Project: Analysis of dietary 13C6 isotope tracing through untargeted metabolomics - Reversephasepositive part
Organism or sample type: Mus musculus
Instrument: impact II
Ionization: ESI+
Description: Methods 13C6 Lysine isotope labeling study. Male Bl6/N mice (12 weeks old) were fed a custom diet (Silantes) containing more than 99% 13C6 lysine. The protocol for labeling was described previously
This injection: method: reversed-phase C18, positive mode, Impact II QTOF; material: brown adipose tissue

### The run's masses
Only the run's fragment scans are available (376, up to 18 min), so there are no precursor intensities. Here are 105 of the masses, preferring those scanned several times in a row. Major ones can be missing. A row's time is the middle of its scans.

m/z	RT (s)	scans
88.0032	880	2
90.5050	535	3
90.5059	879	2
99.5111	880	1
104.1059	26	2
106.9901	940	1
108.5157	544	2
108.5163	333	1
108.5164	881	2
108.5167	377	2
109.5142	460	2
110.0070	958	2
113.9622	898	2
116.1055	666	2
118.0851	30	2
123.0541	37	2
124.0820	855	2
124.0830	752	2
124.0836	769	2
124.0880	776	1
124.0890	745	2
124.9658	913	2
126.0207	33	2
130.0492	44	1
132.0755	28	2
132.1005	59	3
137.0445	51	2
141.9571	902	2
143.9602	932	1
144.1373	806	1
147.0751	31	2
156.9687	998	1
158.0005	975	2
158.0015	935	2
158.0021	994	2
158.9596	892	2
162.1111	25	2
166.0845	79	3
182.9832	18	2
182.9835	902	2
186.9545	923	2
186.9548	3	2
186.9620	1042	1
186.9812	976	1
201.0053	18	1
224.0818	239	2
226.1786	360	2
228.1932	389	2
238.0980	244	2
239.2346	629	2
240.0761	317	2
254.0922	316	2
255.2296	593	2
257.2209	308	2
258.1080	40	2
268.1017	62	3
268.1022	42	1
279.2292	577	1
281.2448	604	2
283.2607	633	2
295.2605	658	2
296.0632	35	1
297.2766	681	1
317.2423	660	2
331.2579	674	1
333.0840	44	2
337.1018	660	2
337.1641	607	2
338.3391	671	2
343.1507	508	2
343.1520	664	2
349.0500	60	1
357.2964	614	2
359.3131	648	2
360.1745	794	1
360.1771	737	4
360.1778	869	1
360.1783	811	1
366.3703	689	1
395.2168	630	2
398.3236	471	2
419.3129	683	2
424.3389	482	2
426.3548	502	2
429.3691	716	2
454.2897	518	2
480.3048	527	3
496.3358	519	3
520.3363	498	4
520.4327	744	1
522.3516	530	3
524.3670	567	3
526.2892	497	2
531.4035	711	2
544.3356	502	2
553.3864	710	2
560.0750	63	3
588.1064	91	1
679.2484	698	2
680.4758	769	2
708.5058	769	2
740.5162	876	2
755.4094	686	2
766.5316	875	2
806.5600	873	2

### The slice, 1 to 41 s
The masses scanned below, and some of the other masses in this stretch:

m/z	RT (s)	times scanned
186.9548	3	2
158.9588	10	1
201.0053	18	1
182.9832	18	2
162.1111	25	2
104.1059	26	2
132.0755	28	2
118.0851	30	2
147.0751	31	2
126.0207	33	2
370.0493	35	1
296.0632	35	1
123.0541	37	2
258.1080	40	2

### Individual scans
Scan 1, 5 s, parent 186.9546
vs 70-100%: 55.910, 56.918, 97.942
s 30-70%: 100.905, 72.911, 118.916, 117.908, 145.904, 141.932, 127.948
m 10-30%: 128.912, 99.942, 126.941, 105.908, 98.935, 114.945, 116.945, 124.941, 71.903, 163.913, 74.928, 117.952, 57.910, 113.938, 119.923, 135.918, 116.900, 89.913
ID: Reads as inorganic or metal-containing ion. Confidence 0.80.

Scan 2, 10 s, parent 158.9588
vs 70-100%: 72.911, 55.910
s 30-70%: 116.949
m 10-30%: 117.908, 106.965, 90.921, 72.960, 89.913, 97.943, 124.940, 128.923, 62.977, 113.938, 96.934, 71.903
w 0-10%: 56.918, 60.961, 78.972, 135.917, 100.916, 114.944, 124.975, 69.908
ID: Reads as inorganic or metal-containing ion. Confidence 0.80.

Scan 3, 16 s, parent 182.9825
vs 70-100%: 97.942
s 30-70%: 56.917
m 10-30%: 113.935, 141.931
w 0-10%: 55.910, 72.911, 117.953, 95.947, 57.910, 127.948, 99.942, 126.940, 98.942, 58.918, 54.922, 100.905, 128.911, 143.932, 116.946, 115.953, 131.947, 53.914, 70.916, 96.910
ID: Reads as inorganic or metal-containing ion. Confidence 0.80.

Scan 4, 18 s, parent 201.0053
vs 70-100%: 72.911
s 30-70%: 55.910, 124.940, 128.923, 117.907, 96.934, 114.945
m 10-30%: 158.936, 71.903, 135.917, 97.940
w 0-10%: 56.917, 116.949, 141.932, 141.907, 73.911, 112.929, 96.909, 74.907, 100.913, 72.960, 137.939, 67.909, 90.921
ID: Reads as inorganic or metal-containing ion. Confidence 0.80.

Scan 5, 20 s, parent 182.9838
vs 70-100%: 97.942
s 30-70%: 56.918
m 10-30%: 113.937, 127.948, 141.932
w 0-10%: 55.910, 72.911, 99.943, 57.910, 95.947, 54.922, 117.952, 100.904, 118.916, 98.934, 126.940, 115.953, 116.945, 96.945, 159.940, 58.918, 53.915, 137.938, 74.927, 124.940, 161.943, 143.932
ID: Reads as inorganic or metal-containing ion. Confidence 0.80.

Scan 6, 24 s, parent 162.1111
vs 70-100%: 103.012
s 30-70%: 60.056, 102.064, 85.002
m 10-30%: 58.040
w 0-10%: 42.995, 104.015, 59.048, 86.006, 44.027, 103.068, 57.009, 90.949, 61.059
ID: Ion formula probably C7H16NO3+. A better scan would help confirm this.

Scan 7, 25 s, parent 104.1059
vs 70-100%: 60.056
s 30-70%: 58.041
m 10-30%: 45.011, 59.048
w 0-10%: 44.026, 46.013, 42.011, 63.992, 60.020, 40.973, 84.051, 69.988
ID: [M]+ of C5H14NO, probably Choline, C[N+](C)(C)CCO. Confidence 0.84. Class: Organonitrogen compounds. A better scan would help confirm this.
Ranked candidates for C5H14NO [M]+:
Choline, C[N+](C)(C)CCO 0.84
not listed 0.16
Peaks:
59.048 C3H7O+ loss of C2H7N

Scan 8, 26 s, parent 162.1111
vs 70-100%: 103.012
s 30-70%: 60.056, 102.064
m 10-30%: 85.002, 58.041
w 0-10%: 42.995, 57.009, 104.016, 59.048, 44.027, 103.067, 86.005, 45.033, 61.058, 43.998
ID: Ion formula probably C7H16NO3+. A better scan would help confirm this.

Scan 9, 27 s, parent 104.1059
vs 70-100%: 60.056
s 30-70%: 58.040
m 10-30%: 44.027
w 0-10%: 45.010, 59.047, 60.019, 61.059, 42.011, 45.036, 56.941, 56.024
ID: The ion is C5H14NO+. A better scan would help confirm this.

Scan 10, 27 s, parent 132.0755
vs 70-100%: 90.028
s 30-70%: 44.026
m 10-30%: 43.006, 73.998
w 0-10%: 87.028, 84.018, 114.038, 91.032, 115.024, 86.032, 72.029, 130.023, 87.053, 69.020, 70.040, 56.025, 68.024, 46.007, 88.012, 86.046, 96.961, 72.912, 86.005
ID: Ion formula probably C4H10N3O2+. Much of the strong signal is not assigned to this ion.

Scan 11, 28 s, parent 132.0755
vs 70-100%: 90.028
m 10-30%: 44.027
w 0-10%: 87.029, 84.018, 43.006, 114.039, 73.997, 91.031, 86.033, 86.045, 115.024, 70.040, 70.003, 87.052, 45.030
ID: Ion formula probably C4H10N3O2+.

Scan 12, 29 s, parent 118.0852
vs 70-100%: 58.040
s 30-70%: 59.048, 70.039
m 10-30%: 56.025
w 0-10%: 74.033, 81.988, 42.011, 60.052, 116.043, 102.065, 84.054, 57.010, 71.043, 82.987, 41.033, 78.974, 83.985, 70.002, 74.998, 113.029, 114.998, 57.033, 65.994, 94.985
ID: The ion is C5H12NO2+. Confidence 0.93.
Peaks:
59.048 C3H7O+ loss of C2H5NO

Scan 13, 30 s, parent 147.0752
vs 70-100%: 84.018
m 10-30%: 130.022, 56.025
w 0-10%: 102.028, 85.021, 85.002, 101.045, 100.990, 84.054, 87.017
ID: Ion formula probably C5H11N2O3+. Much of the strong signal is not assigned to this ion.

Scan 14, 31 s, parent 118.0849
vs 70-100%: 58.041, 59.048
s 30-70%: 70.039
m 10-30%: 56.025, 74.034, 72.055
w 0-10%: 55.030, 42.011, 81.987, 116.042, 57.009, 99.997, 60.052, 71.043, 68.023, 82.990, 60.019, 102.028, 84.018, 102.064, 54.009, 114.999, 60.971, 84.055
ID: The ion is C5H12NO2+.

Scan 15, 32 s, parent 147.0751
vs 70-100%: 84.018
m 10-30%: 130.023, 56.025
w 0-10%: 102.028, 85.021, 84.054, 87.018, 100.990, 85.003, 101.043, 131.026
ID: Ion formula probably C5H11N2O3+. Much of the strong signal is not assigned to this ion.

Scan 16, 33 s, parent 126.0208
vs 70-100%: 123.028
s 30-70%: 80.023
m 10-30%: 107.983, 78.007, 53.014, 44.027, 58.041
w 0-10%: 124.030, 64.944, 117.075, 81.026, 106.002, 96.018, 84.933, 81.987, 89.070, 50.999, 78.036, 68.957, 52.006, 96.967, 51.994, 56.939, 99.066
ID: Ion formula probably C2H8NO3S+. A better scan would help confirm this. Much of the strong signal is not assigned to this ion.

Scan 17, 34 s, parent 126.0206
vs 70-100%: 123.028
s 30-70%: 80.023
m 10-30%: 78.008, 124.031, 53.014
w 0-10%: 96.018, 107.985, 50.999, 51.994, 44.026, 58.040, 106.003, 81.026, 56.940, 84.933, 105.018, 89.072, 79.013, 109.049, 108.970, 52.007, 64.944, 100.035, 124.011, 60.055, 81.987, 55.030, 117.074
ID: Ion formula probably C2H8NO3S+. A better scan would help confirm this. Much of the strong signal is not assigned to this ion.

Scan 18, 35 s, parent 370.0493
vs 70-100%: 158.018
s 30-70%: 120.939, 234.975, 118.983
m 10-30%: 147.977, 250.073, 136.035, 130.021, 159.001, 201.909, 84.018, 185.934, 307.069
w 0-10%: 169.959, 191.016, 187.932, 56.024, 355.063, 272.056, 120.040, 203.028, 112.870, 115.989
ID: Tentatively adenosine 5'-monophosphate, Nc1ncnc2c1ncn2C1OC(COP(=O)(O)O)C(O)C1O (C10H14N5O7P, [M+Na]+). Confidence 0.64. Class: Purine nucleotides. A better scan would help confirm this.
Ranked candidates for C10H14N5O7P [M+Na]+:
adenosine 5'-monophosphate, Nc1ncnc2c1ncn2C1OC(COP(=O)(O)O)C(O)C1O 0.64
3'-AMP, Nc1ncnc2c1ncn2C1OC(CO)C(OP(=O)(O)O)C1O 0.03
not listed 0.33
Peaks:
234.975 C5H4N2O7P+ loss of C5H10N3Na

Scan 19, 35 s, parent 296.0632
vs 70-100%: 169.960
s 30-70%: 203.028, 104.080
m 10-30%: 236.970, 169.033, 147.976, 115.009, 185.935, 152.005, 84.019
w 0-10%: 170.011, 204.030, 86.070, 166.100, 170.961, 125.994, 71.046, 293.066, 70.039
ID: Ion formula probably C8H20KNO6P+. A better scan would help confirm this. Much of the strong signal is not assigned to this ion.

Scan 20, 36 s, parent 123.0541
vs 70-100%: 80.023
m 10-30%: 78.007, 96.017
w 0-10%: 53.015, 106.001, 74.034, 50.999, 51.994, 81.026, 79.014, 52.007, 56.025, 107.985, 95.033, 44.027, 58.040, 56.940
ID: The ion is C6H7N2O+.

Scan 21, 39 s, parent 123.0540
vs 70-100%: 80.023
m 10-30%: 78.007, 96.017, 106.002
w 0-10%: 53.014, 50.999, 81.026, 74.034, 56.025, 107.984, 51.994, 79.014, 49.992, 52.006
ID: The ion is C6H7N2O+.

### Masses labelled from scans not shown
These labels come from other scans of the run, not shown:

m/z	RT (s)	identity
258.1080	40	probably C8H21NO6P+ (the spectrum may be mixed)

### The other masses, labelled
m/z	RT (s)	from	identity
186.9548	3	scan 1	probably an inorganic or metal-containing ion
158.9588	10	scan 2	probably an inorganic or metal-containing ion
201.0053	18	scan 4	probably an inorganic or metal-containing ion
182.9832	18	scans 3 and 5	probably an inorganic or metal-containing ion
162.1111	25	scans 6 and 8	tentatively C7H16NO3+
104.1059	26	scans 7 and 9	likely Choline, C5H14NO [M]+
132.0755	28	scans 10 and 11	tentatively C4H10N3O2+ (the spectrum may be mixed)
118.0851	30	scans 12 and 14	C5H12NO2+
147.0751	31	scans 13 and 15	tentatively C5H11N2O3+ (the spectrum may be mixed)
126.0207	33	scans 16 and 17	tentatively C2H8NO3S+ (the spectrum may be mixed)
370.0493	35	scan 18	tentatively adenosine 5'-monophosphate, C10H14N5O7P [M+Na]+
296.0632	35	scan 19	tentatively C8H20KNO6P+ (the spectrum may be mixed)
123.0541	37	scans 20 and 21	probably C6H7N2O+